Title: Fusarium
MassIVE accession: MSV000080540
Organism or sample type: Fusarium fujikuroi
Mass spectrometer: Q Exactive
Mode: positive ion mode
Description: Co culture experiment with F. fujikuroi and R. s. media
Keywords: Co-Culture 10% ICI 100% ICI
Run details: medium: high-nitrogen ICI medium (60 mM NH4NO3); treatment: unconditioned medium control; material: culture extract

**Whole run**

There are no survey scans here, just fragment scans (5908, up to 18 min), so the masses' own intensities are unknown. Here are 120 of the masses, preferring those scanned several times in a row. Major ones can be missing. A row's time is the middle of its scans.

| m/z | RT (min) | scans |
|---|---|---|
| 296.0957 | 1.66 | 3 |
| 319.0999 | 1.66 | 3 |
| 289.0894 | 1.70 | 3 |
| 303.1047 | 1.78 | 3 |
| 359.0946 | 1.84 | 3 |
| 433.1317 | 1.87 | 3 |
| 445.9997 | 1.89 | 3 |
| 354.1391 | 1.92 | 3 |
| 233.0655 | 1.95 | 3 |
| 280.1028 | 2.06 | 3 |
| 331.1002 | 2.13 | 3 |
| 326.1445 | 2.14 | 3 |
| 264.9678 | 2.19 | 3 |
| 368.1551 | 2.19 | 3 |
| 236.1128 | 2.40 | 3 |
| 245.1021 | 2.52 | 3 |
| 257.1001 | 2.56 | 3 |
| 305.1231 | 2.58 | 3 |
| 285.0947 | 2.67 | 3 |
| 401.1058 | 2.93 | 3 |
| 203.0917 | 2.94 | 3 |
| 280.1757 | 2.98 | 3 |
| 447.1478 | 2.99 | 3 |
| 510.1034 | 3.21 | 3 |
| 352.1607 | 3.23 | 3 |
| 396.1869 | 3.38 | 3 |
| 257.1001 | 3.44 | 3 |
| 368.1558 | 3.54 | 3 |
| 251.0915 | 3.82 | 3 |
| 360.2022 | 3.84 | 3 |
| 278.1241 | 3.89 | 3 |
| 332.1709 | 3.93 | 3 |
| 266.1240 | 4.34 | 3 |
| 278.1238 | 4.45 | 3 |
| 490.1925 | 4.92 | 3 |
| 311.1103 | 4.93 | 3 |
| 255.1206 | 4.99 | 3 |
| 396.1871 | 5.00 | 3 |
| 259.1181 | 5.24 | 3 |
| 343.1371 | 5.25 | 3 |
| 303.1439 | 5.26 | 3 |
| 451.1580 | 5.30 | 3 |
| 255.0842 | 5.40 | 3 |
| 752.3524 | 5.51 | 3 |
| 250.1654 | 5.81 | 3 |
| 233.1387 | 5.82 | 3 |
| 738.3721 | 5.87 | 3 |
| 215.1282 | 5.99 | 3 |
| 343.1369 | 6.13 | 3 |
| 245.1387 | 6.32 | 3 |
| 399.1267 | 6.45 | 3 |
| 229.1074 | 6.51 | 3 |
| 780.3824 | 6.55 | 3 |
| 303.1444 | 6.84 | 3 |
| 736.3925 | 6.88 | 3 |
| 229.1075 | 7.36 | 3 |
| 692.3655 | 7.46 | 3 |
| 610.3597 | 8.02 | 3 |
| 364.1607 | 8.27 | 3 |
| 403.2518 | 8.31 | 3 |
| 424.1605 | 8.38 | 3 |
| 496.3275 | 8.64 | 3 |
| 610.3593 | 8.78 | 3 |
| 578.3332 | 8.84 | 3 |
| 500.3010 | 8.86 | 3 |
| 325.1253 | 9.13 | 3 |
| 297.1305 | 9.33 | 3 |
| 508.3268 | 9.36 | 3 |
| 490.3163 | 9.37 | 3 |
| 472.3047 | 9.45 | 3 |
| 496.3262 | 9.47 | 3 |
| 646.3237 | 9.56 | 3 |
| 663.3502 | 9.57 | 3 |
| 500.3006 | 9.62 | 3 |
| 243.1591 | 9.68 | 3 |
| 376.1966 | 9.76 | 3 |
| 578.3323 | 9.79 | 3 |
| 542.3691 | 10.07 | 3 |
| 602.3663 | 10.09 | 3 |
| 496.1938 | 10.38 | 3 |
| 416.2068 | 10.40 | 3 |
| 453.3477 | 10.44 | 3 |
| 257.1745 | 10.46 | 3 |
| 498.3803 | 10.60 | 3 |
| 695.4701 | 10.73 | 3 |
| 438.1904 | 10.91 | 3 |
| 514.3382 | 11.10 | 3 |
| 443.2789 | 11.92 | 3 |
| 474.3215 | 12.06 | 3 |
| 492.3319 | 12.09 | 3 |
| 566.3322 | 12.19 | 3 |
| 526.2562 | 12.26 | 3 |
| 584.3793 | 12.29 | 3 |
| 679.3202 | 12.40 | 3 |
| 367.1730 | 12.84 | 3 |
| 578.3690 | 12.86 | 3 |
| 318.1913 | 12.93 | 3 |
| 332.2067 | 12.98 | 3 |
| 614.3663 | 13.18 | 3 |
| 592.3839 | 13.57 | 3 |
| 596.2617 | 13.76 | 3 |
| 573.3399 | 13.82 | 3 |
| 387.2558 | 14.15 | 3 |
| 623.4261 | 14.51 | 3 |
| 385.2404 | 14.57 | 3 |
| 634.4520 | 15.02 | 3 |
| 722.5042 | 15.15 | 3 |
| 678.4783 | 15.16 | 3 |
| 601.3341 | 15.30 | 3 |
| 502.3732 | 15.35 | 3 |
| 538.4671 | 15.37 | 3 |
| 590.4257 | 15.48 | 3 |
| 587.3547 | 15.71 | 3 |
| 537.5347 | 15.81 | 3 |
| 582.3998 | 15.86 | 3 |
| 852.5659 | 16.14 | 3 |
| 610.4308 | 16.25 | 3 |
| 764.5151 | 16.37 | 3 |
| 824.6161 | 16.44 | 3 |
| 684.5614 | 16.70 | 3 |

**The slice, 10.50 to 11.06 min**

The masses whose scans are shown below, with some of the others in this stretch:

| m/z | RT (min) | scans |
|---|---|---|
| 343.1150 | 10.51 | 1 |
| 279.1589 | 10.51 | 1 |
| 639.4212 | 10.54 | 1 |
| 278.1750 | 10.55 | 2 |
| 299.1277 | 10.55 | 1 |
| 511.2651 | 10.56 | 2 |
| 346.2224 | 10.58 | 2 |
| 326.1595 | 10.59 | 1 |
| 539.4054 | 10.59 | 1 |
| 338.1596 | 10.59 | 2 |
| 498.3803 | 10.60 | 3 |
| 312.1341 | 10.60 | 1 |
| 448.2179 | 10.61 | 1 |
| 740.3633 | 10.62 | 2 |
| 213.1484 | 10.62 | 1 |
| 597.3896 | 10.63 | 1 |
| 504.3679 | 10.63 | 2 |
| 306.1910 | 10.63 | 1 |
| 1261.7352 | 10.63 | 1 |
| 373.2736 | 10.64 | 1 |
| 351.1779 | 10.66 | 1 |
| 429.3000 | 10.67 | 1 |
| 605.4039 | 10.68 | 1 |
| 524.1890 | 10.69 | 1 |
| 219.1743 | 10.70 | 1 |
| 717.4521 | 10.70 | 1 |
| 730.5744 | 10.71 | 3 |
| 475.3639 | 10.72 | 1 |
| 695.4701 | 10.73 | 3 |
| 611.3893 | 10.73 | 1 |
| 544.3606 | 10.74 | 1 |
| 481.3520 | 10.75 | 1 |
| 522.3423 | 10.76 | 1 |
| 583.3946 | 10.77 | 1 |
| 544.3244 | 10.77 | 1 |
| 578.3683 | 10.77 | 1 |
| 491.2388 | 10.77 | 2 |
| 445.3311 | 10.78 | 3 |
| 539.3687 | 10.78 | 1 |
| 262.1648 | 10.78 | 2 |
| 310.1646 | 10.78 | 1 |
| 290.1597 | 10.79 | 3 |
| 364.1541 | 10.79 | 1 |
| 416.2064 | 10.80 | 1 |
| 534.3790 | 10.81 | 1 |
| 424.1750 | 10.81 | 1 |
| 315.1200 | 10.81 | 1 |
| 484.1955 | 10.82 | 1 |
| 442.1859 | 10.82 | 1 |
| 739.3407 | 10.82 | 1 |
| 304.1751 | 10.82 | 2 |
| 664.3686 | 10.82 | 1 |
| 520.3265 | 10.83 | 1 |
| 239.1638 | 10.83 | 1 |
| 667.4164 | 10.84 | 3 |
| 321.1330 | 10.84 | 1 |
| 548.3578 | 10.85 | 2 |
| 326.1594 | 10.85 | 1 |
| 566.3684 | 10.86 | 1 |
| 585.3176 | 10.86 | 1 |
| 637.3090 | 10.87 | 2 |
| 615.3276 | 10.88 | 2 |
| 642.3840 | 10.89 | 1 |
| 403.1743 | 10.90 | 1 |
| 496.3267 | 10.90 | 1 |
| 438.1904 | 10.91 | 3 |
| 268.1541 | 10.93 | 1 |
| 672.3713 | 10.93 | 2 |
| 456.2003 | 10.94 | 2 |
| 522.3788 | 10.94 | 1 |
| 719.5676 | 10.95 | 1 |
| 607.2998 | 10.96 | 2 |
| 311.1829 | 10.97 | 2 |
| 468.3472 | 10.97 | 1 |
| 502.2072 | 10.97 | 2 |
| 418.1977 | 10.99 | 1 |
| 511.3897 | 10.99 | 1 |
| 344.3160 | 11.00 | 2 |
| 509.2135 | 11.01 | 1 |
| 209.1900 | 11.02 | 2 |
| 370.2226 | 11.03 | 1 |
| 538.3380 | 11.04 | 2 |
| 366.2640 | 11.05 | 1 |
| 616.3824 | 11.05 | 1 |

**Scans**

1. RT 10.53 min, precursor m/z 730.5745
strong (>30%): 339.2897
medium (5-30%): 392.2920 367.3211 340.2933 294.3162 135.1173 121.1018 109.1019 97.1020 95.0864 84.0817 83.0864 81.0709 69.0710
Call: Composition C41H81NO7P+; not identified further. (p = 1.00). Class: Glycerophospholipids.
Peaks: 392.2920 C20H43NO4P+; 367.3211 C23H43O3+; 339.2897 C21H39O3+; 294.3162 C20H40N+; 135.1173 C10H15+; 121.1018 C9H13+; 109.1019 C8H13+; 97.1020 C7H13+; 95.0864 C7H11+; 84.0817 C5H10N+; 83.0864 C6H11+; 81.0709 C6H9+; 69.0710 C5H9+

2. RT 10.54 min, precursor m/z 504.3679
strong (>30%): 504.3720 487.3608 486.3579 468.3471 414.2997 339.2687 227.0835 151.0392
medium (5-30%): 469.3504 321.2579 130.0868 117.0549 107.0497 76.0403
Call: Composition C30H50NO5+; not identified further. (p = 1.00). Class: Steroids and steroid derivatives.
Peaks: 504.3720 C30H50NO5+ (precursor); 486.3579 C30H48NO4+ loss of H2O; 468.3471 C30H46NO3+ loss of 2 H2O; 414.2997 C26H40NO3+ loss of C4H10O2; 339.2687 C24H35O+ loss of C6H15NO4; 151.0392 C8H7O3+; 130.0868 C6H12NO2+; 117.0549 C5H9O3+; 107.0497 C7H7O+; 76.0403 C2H6NO2+

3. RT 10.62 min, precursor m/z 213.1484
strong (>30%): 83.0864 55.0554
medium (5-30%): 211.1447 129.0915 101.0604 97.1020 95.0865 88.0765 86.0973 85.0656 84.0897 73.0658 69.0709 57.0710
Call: Likely formula C12H20O3 ([M+H]+, ion C12H21O3+). (p = 0.95).
Peaks: 129.0915 C7H13O2+ loss of C5H8O; 101.0604 C5H9O2+ loss of C7H12O; 97.1020 C7H13+ loss of C5H8O3; 95.0865 C7H11+ loss of C5H10O3; 85.0656 C5H9O+ loss of C7H12O2; 83.0864 C6H11+ loss of C6H10O3; 73.0658 C4H9O+ loss of C8H12O2; 69.0709 C5H9+ loss of C7H12O3; 57.0710 C4H9+ loss of C8H12O3; 55.0554 C4H7+ loss of C8H14O3

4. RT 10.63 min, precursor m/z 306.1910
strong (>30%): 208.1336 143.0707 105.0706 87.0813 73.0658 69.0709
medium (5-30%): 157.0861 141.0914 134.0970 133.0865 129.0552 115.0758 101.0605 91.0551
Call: Composition C14H28NO6+; not identified further. (p = 0.95).
Peaks: 208.1336 C12H18NO2+; 157.0861 C8H13O3+ loss of C6H15NO3; 141.0914 C8H13O2+ loss of C6H15NO4; 133.0865 C6H13O3+ loss of C8H15NO3; 129.0552 C6H9O3+ loss of C8H19NO3; 115.0758 C6H11O2+ loss of C8H17NO4; 105.0706 C8H9+; 101.0605 C5H9O2+; 91.0551 C7H7+; 87.0813 C5H11O+; 73.0658 C4H9O+; 69.0709 C5H9+

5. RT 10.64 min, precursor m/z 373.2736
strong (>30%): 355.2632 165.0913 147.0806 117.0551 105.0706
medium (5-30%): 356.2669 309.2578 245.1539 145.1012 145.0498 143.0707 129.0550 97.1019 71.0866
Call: Composition C24H37O3+; not identified further. (p = 0.99). Class: Steroids and steroid derivatives.
Peaks: 355.2632 C24H35O2+ loss of H2O; 309.2578 C23H33+ loss of CH2O2 + H2O; 245.1539 C16H21O2+ loss of C8H16O; 165.0913 C10H13O2+; 147.0806 C10H11O+; 145.1012 C11H13+; 129.0550 C6H9O3+; 117.0551 C5H9O3+; 105.0706 C8H9+; 97.1019 C7H13+; 71.0866 C5H11+

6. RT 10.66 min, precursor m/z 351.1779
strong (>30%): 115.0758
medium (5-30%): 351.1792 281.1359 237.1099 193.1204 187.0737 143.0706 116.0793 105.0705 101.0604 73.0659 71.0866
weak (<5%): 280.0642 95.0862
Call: Likely formula C17H28O6 ([M+Na]+, ion C17H28NaO6+). Another ion of the same compound would help confirm this. (p = 0.76).
Peaks: 351.1792 C17H28NaO6+ (precursor); 281.1359 C13H22NaO5+ loss of C4H6O; 237.1099 C11H18NaO4+ loss of C6H10O2; 193.1204 C10H18NaO2+ loss of C7H10O4; 187.0737 C10H12NaO2+ loss of C7H16O4; 115.0758 C6H11O2+; 105.0705 C8H9+; 101.0604 C5H9O2+; 73.0659 C4H9O+; 71.0866 C5H11+

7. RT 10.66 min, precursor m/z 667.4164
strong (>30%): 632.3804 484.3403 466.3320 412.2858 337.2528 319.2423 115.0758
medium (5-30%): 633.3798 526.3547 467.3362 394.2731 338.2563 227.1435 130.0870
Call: Likely formula C35H55NO10 ([M+NH4]+, ion C35H59N2O10+). (p = 0.93). Class: Steroids and steroid derivatives.
Peaks: 633.3798 C34H53N2O9+; 632.3804 C35H54NO9+ loss of H2O + NH3; 526.3547 C32H48NO5+; 484.3403 C27H48O7+•; 466.3320 C27H46O6+•; 412.2858 C26H38NO3+; 394.2731 C23H38O5+•; 337.2528 C24H33O+; 319.2423 C24H31+; 227.1435 C16H19O+; 130.0870 C6H12NO2+; 115.0758 C6H11O2+

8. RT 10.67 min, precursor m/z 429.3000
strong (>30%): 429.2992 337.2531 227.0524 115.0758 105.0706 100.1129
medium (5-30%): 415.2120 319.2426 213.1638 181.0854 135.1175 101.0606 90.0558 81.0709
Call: Tentative composition C27H41O4+. (p = 0.81).
Peaks: 429.2992 C27H41O4+ (precursor); 337.2531 C24H33O+ loss of C3H8O3; 319.2426 C24H31+; 213.1638 C16H21+; 135.1175 C10H15+; 115.0758 C6H11O2+; 105.0706 C8H9+; 101.0606 C5H9O2+; 81.0709 C6H9+

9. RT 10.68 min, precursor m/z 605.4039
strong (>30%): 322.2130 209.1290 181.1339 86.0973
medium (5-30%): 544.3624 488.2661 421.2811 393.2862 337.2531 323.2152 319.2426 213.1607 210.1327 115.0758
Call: Low-mass fragments fit 86.0973 C5H12N+. No confident formula. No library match.

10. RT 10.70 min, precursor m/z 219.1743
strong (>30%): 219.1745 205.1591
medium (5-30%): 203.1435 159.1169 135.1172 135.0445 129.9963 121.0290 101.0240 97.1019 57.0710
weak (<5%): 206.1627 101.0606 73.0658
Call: Composition C15H23O+; not identified further. (p = 1.00).
Candidates for C15H24O2 [M+H-H2O]+, with the chance of each: 0.12 2,6-di-tert-butyl-4-methoxyphenol, COc1cc(C(C)(C)C)c(O)c(C(C)(C)C)c1; 0.10 3,5-Di-tert-butyl-4-hydroxybenzyl alcohol, CC(C)(C)c1cc(CO)cc(C(C)(C)C)c1O; 0.78 other
Peaks: 219.1745 C15H23O+ (precursor); 205.1591 C14H21O+ loss of CH2; 203.1435 C14H19O+ loss of CH4; 159.1169 C12H15+ loss of C3H8O; 135.1172 C10H15+ loss of C5H8O; 97.1019 C7H13+ loss of C8H10O; 73.0658 C4H9O+ loss of C11H14; 57.0710 C4H9+ loss of C11H14O

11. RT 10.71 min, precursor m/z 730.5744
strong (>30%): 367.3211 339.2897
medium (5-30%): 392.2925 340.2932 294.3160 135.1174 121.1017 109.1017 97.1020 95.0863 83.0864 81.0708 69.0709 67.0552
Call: Composition C41H81NO7P+; not identified further. (p = 1.00). Class: Glycerophospholipids.
Peaks: 392.2925 C20H43NO4P+; 367.3211 C23H43O3+; 339.2897 C21H39O3+; 294.3160 C20H40N+; 135.1174 C10H15+; 121.1017 C9H13+; 109.1017 C8H13+; 97.1020 C7H13+; 95.0863 C7H11+; 83.0864 C6H11+; 81.0708 C6H9+; 69.0709 C5H9+; 67.0552 C5H7+

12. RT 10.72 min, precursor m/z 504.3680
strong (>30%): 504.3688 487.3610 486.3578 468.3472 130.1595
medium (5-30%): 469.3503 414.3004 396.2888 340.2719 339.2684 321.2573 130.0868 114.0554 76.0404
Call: Composition C30H50NO5+; not identified further. (p = 1.00).
Peaks: 504.3688 C30H50NO5+ (precursor); 486.3578 C30H48NO4+ loss of H2O; 468.3472 C30H46NO3+ loss of 2 H2O; 414.3004 C26H40NO3+ loss of C4H10O2; 339.2684 C24H35O+ loss of C6H15NO4; 130.1595 C8H20N+; 130.0868 C6H12NO2+; 114.0554 C5H8NO2+; 76.0404 C2H6NO2+

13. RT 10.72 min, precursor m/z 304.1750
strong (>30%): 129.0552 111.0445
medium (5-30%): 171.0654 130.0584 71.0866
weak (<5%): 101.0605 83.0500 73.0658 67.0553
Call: Likely formula C14H22O6 ([M+NH4]+, ion C14H26NO6+). (p = 0.93).
Peaks: 171.0654 C8H11O4+ loss of C6H15NO2; 129.0552 C6H9O3+ loss of C8H17NO3; 111.0445 C6H7O2+ loss of C8H19NO4; 73.0658 C4H9O+; 71.0866 C5H11+

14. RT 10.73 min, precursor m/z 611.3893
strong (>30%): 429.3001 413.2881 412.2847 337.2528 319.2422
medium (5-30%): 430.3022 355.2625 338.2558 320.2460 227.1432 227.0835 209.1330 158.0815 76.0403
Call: Likely formula C32H51NO9 ([M+NH4]+, ion C32H55N2O9+). (p = 0.79). Class: Steroids and steroid derivatives.
Peaks: 429.3001 C27H41O4+ loss of C5H14N2O5; 412.2847 C23H40O6+•; 319.2422 C24H31+; 227.1432 C16H19O+; 227.0835 C13H11N2O2+; 209.1330 C16H17+; 158.0815 C7H12NO3+; 76.0403 C2H6NO2+

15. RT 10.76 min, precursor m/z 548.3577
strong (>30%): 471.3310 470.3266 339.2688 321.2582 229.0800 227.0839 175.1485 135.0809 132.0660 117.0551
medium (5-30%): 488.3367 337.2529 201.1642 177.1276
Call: Tentative composition C31H50NO7+. (p = 0.84). Class: Steroids and steroid derivatives.
Peaks: 488.3367 C29H46NO5+ loss of C2H4O2; 470.3266 C29H44NO4+ loss of C2H6O3; 339.2688 C24H35O+; 337.2529 C24H33O+; 321.2582 C24H33+; 201.1642 C15H21+; 177.1276 C12H17O+; 175.1485 C13H19+; 135.0809 C9H11O+; 132.0660 C5H10NO3+; 117.0551 C5H9O3+

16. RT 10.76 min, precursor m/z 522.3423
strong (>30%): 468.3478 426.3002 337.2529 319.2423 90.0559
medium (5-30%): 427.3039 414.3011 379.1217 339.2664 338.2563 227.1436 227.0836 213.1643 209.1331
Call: Likely formula C29H47NO7 ([M+H]+, ion C29H48NO7+).

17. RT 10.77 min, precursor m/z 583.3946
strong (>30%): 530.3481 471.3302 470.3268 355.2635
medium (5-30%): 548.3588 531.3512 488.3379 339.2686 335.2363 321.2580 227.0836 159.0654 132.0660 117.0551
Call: Neutral losses: H2O + NH3 to 548.3588. Low-mass fragments fit 132.0660 C5H10NO3+, 117.0551 C5H9O3+. No confident formula. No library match.

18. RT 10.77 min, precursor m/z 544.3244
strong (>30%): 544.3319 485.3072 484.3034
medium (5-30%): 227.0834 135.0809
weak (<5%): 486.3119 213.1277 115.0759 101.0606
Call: Comes out with scan 16, and together they fit one molecule, C29H47NO7, as [M+H]+ there and [M+Na]+ here. So this ion is probably C29H47NNaO7+.
Peaks: 544.3319 C29H47NNaO7+ (precursor); 484.3034 C27H43NNaO5+ loss of C2H4O2; 135.0809 C9H11O+; 101.0606 C5H9O2+

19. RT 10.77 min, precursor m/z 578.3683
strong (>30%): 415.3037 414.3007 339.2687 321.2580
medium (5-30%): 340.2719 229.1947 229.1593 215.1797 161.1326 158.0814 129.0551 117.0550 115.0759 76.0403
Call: Likely formula C32H51NO8 ([M+H]+, ion C32H52NO8+). (p = 0.96). Class: Steroids and steroid derivatives.
Peaks: 414.3007 C26H40NO3+ loss of C6H12O5; 339.2687 C24H35O+; 321.2580 C24H33+; 229.1947 C17H25+; 229.1593 C16H21O+; 215.1797 C16H23+; 161.1326 C12H17+; 158.0814 C7H12NO3+; 129.0551 C6H9O3+; 117.0550 C5H9O3+; 115.0759 C6H11O2+; 76.0403 C2H6NO2+

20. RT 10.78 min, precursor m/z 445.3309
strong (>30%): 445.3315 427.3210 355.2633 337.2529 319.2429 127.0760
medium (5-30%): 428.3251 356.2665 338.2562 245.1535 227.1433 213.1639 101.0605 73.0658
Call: Tentative composition C28H45O4+. (p = 0.89). Class: Steroids and steroid derivatives.
Peaks: 445.3315 C28H45O4+ (precursor); 427.3210 C28H43O3+ loss of H2O; 355.2633 C24H35O2+ loss of C4H10O2; 245.1535 C16H21O2+; 227.1433 C16H19O+; 213.1639 C16H21+; 127.0760 C7H11O2+; 101.0605 C5H9O2+; 73.0658 C4H9O+

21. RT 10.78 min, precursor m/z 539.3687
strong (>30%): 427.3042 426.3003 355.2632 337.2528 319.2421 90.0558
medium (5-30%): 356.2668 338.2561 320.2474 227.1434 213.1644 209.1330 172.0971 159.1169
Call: Appears at about the same time as scan 16, and together they fit one molecule, C29H47NO7, as [M+H]+ there and [M+NH4]+ here. The ion is then C29H51N2O7+.

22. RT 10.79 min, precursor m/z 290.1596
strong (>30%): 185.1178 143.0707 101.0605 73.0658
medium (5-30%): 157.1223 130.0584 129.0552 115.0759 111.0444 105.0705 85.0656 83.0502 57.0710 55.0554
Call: Likely formula C13H20O6 ([M+NH4]+, ion C13H24NO6+). (p = 0.94).
Peaks: 185.1178 C10H17O3+ loss of C3H7NO3; 157.1223 C9H17O2+ loss of C4H7NO4; 129.0552 C6H9O3+ loss of C7H15NO3; 115.0759 C6H11O2+ loss of C7H13NO4; 111.0444 C6H7O2+ loss of C7H17NO4; 105.0705 C8H9+; 101.0605 C5H9O2+ loss of C8H15NO4; 85.0656 C5H9O+; 83.0502 C5H7O+; 73.0658 C4H9O+; 57.0710 C4H9+; 55.0554 C4H7+

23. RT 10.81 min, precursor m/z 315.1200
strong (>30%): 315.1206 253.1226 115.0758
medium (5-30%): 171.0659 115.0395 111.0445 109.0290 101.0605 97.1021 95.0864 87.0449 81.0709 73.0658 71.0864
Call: Likely formula C16H20O5 ([M+Na]+, ion C16H20NaO5+). Another ion of the same compound would help confirm this. (p = 0.74).
Peaks: 315.1206 C16H20NaO5+ (precursor); 171.0659 C8H11O4+ loss of C8H9NaO; 115.0758 C6H11O2+; 115.0395 C5H7O3+; 111.0445 C6H7O2+; 109.0290 C6H5O2+; 101.0605 C5H9O2+; 97.1021 C7H13+; 95.0864 C7H11+; 87.0449 C4H7O2+; 81.0709 C6H9+; 73.0658 C4H9O+; 71.0864 C5H11+

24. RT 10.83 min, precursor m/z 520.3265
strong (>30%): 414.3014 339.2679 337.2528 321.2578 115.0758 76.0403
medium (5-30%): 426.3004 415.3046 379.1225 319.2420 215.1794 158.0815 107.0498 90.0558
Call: Likely formula C29H45NO7 ([M+H]+, ion C29H46NO7+). (p = 0.74).
Candidates for C29H45NO7 [M+H]+, with the chance of each: 0.10 CC(=O)C(=O)OC1CCC2(C)C(CCC3C2CC(O)C2(C)C(C(C)CCC(=O)NCC(=O)O)CCC32)C1 (in silico); 0.90 other
Peaks: 426.3004 C27H40NO3+ loss of C2H6O4; 414.3014 C26H40NO3+ loss of C3H6O4; 339.2679 C24H35O+ loss of C5H11NO6; 337.2528 C24H33O+ loss of C5H13NO6; 321.2578 C24H33+ loss of C5H13NO7; 215.1794 C16H23+; 158.0815 C7H12NO3+; 115.0758 C6H11O2+; 107.0498 C7H7O+; 90.0558 C3H8NO2+; 76.0403 C2H6NO2+

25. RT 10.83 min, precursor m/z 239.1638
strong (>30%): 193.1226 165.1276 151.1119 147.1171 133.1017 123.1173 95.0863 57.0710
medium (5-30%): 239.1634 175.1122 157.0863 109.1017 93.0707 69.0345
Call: Composition C14H23O3+; not identified further. (p = 1.00).
Peaks: 239.1634 C14H23O3+ (precursor); 193.1226 C12H17O2+ loss of C2H6O; 175.1122 C12H15O+; 165.1276 C11H17O+ loss of C3H6O2; 157.0863 C8H13O3+ loss of C6H10; 151.1119 C10H15O+ loss of C4H8O2; 147.1171 C11H15+ loss of C3H8O3; 133.1017 C10H13+ loss of C4H10O3; 123.1173 C9H15+ loss of C5H8O3; 109.1017 C8H13+ loss of C6H10O3; 95.0863 C7H11+ loss of C7H12O3; 93.0707 C7H9+ loss of C7H14O3; 69.0345 C4H5O+ loss of C10H18O2; 57.0710 C4H9+ loss of C10H14O3

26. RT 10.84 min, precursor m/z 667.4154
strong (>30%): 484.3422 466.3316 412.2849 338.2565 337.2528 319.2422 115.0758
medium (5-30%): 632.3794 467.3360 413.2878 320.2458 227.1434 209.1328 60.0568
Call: Likely formula C35H55NO10 ([M+NH4]+, ion C35H59N2O10+). (p = 0.94). Class: Steroids and steroid derivatives.
Peaks: 632.3794 C35H54NO9+ loss of H2O + NH3; 484.3422 C30H46NO4+ loss of C5H13NO6; 466.3316 C27H46O6+•; 413.2878 C18H41N2O8+; 412.2849 C26H38NO3+; 337.2528 C24H33O+; 320.2458 C16H34NO5+; 319.2422 C24H31+; 227.1434 C16H19O+; 209.1328 C16H17+; 115.0758 C6H11O2+

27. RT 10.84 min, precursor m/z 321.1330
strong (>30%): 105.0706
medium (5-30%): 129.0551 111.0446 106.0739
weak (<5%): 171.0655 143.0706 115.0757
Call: Likely formula C17H20O6 ([M+H]+, ion C17H21O6+). (p = 0.77).
Peaks: 129.0551 C6H9O3+ loss of C11H12O3; 111.0446 C6H7O2+; 105.0706 C8H9+

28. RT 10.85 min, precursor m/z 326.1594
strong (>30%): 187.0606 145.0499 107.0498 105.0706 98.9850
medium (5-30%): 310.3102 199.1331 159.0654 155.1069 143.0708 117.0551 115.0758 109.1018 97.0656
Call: Likely formula C16H20O6 ([M+NH4]+, ion C16H24NO6+). (p = 0.95).
Peaks: 199.1331 C11H19O3+ loss of C5H5NO3; 187.0606 C8H11O5+ loss of C8H13NO; 159.0654 C7H11O4+ loss of C9H13NO2; 155.1069 C9H15O2+ loss of C7H9NO4; 145.0499 C6H9O4+ loss of C10H15NO2; 117.0551 C5H9O3+; 115.0758 C6H11O2+; 109.1018 C8H13+; 107.0498 C7H7O+; 105.0706 C8H9+; 97.0656 C6H9O+

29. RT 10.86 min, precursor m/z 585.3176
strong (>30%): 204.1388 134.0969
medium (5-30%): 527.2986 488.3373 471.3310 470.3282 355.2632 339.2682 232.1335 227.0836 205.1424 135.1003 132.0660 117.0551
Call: Low-mass fragments fit 134.0969 C9H12N+, 132.0660 C5H10NO3+, 117.0551 C5H9O3+. No confident formula. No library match.

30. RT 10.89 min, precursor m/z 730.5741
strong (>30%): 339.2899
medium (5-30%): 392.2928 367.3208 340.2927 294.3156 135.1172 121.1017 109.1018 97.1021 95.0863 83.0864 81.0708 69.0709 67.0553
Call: Composition C41H81NO7P+; not identified further. (p = 1.00). Class: Glycerophospholipids.
Peaks: 392.2928 C20H43NO4P+; 367.3208 C23H43O3+; 339.2899 C21H39O3+; 294.3156 C20H40N+; 135.1172 C10H15+; 121.1017 C9H13+; 109.1018 C8H13+; 97.1021 C7H13+; 95.0863 C7H11+; 83.0864 C6H11+; 81.0708 C6H9+; 69.0709 C5H9+; 67.0553 C5H7+

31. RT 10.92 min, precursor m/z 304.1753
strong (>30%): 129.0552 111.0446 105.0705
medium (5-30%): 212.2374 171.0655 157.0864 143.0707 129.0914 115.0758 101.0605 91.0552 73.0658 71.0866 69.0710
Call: Likely formula C14H22O6 ([M+NH4]+, ion C14H26NO6+). (p = 0.90).
Peaks: 171.0655 C8H11O4+ loss of C6H15NO2; 157.0864 C8H13O3+ loss of C6H13NO3; 129.0914 C7H13O2+ loss of C7H13NO4; 129.0552 C6H9O3+ loss of C8H17NO3; 115.0758 C6H11O2+ loss of C8H15NO4; 111.0446 C6H7O2+ loss of C8H19NO4; 105.0705 C8H9+; 101.0605 C5H9O2+; 91.0552 C7H7+; 73.0658 C4H9O+; 71.0866 C5H11+; 69.0710 C5H9+

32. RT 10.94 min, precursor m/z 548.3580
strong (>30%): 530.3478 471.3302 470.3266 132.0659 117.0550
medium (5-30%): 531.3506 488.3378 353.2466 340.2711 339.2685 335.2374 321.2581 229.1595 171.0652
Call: Tentative composition C31H50NO7+. (p = 0.82).
Peaks: 530.3478 C31H48NO6+ loss of H2O; 488.3378 C29H46NO5+ loss of C2H4O2; 470.3266 C29H44NO4+ loss of C2H6O3; 339.2685 C24H35O+; 321.2581 C24H33+; 229.1595 C16H21O+; 171.0652 C8H11O4+; 132.0659 C5H10NO3+; 117.0550 C5H9O3+

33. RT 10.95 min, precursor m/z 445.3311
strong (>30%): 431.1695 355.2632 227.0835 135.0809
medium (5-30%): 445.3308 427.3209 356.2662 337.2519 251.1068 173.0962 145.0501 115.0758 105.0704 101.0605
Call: Tentative composition C28H45O4+. (p = 0.89). Class: Steroids and steroid derivatives.
Candidates for C28H48O6 [M+H-2H2O]+, with the chance of each: 0.07 CCC(O)COC(=O)CCC(C)C1CCC2C3C(O)CC4CC(O)CCC4(C)C3CC(O)C12C; 0.07 CC(O)C(C)OC(=O)CCC(C)C1CCC2C3C(O)CC4CC(O)CCC4(C)C3CC(O)C12C; 0.05 CCC(CO)OC(=O)CCC(C)C1CCC2C3C(O)CC4CC(O)CCC4(C)C3CC(O)C12C; 0.81 other
Peaks: 445.3308 C28H45O4+ (precursor); 427.3209 C28H43O3+ loss of H2O; 355.2632 C24H35O2+ loss of C4H10O2; 173.0962 C12H13O+; 145.0501 C6H9O4+; 135.0809 C9H11O+; 115.0758 C6H11O2+; 105.0704 C8H9+; 101.0605 C5H9O2+

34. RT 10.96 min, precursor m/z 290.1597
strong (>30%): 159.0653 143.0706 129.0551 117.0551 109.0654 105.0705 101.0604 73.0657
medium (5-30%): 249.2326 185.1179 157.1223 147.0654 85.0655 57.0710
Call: Likely formula C13H20O6 ([M+NH4]+, ion C13H24NO6+). (p = 0.90).
Peaks: 185.1179 C10H17O3+ loss of C3H7NO3; 159.0653 C7H11O4+ loss of C6H13NO2; 157.1223 C9H17O2+ loss of C4H7NO4; 147.0654 C6H11O4+ loss of C7H13NO2; 129.0551 C6H9O3+ loss of C7H15NO3; 117.0551 C5H9O3+ loss of C8H15NO3; 109.0654 C7H9O+ loss of C6H15NO5; 105.0705 C8H9+; 101.0604 C5H9O2+ loss of C8H15NO4; 85.0655 C5H9O+; 73.0657 C4H9O+; 57.0710 C4H9+

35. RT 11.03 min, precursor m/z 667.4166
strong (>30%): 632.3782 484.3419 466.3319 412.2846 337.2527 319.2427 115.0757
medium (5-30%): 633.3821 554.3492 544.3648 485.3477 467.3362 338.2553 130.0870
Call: Likely formula C35H55NO10 ([M+NH4]+, ion C35H59N2O10+). (p = 0.93). Class: Steroids and steroid derivatives.
Peaks: 632.3782 C35H54NO9+ loss of H2O + NH3; 554.3492 C33H48NO6+; 544.3648 C32H50NO6+ loss of C3H9NO4; 466.3319 C27H46O6+•; 412.2846 C26H38NO3+; 337.2527 C24H33O+; 319.2427 C24H31+; 130.0870 C6H12NO2+; 115.0757 C6H11O2+

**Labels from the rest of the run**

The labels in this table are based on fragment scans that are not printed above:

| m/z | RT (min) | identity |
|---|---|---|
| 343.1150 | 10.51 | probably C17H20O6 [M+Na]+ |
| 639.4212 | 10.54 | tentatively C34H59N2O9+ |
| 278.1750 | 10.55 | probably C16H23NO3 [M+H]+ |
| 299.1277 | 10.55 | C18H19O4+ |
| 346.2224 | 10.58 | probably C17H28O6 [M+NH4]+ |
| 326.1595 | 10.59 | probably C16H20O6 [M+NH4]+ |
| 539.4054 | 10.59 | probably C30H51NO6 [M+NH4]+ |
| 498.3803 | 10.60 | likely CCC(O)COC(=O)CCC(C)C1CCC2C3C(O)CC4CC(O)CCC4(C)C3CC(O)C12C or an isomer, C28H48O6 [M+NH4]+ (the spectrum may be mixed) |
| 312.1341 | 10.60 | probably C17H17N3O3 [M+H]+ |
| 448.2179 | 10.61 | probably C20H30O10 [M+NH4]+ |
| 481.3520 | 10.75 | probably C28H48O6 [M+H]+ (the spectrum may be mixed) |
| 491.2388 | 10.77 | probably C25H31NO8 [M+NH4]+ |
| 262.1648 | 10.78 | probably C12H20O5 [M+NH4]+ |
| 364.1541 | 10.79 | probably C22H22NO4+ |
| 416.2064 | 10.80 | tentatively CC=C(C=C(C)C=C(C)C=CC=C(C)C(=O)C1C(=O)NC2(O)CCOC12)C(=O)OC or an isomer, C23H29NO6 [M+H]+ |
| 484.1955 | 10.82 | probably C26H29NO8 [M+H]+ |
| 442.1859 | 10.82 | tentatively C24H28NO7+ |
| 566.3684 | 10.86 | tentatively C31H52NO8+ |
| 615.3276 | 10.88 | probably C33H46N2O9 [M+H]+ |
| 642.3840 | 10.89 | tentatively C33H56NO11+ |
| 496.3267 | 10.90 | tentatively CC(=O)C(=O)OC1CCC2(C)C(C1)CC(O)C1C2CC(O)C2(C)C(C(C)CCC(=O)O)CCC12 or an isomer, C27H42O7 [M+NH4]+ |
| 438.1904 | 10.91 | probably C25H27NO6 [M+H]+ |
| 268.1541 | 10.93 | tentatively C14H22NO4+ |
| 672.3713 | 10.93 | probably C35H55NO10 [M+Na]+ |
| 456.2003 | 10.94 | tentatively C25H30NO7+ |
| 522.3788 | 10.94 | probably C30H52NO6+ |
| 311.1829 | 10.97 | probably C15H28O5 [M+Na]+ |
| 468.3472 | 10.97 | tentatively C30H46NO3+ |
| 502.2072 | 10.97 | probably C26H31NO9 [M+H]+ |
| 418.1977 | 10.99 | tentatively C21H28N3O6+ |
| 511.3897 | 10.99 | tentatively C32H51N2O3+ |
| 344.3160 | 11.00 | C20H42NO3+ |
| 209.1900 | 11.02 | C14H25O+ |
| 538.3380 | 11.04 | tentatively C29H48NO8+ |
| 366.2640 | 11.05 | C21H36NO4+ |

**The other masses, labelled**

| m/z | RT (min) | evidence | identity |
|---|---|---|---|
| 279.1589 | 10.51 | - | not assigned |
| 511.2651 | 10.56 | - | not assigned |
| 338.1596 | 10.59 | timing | probably [M+NH4]+ of the molecule that gives 343.1150 (C17H20O6) |
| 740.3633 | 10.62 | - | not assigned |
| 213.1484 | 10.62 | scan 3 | probably C12H20O3 [M+H]+ |
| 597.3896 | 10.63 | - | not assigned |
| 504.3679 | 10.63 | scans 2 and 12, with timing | probably [M+H-H2O]+ of the molecule that gives 539.4054 (C30H51NO6) |
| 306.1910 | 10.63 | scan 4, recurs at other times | C14H28NO6+ (perhaps background, or a peak's tail) |
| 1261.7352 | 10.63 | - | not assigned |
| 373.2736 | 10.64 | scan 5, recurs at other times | C24H37O3+ (perhaps background, or a peak's tail) |
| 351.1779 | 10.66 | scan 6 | probably C17H28O6 [M+Na]+ |
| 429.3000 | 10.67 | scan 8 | tentatively C27H41O4+ |
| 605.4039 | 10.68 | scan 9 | not assigned |
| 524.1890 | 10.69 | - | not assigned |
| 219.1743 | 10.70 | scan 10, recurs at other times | C15H23O+ (perhaps background, or a peak's tail) |
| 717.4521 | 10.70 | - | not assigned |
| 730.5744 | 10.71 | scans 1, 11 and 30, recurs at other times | C41H81NO7P+ (perhaps background, or a peak's tail) |
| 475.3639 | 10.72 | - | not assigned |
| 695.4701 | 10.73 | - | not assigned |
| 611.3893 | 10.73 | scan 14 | probably C32H51NO9 [M+NH4]+ |
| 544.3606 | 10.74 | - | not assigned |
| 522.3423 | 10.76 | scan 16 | probably C29H47NO7 [M+H]+ |
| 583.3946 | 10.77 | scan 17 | not assigned |
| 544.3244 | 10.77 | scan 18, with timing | probably [M+Na]+ of the molecule that gives 522.3423 (C29H47NO7) |
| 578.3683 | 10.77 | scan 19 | probably C32H51NO8 [M+H]+ |
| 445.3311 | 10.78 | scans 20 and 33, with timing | probably [M+H-2H2O]+ of the molecule that gives 481.3520 (C28H48O6) |
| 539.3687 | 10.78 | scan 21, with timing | probably [M+NH4]+ of the molecule that gives 522.3423 (C29H47NO7) |
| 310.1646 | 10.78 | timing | probably [M+NH4]+ of the molecule that gives 315.1200 (C16H20O5) |
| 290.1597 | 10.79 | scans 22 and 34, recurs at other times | probably C13H20O6 [M+NH4]+ (perhaps background, or a peak's tail) |
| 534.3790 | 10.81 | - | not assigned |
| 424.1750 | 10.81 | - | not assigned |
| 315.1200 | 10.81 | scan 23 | probably C16H20O5 [M+Na]+ |
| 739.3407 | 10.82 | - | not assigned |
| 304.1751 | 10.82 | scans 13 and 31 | probably C14H22O6 [M+NH4]+ |
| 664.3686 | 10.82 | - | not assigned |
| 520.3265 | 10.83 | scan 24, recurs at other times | probably C29H45NO7 [M+H]+ (perhaps background, or a peak's tail) |
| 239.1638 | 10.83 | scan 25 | C14H23O3+ |
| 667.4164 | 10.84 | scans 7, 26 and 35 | probably C35H55NO10 [M+NH4]+ |
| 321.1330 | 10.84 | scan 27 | probably C17H20O6 [M+H]+ |
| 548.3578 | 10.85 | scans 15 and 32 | tentatively C31H50NO7+ |
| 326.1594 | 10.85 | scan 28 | probably C16H20O6 [M+NH4]+ |
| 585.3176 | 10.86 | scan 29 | not assigned |
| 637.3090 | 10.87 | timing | probably [M+Na]+ of the molecule that gives 615.3276 (C33H46N2O9) |
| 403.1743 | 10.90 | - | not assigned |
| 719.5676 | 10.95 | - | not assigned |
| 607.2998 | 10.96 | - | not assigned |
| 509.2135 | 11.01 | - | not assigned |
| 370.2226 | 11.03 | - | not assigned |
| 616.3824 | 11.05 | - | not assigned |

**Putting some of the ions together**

- At 10.51 min, 2 masses probably come from one molecule, C17H20O6: 343.1150 [M+Na]+ and 338.1596 [M+NH4]+.
- At 10.59 min, 2 masses probably come from one molecule, C30H51NO6: 539.4054 [M+NH4]+ and 504.3679 [M+H-H2O]+.
- At 10.75 min, 2 masses probably come from one molecule, C28H48O6: 481.3520 [M+H]+ and 445.3311 [M+H-2H2O]+.
- At 10.76 min, 3 masses probably come from one molecule, C29H47NO7: 522.3423 [M+H]+, 544.3244 [M+Na]+ and 539.3687 [M+NH4]+.
- At 10.81 min, 2 masses probably come from one molecule, C16H20O5: 315.1200 [M+Na]+ and 310.1646 [M+NH4]+.
- At 10.88 min, 2 masses probably come from one molecule, C33H46N2O9: 615.3276 [M+H]+ and 637.3090 [M+Na]+.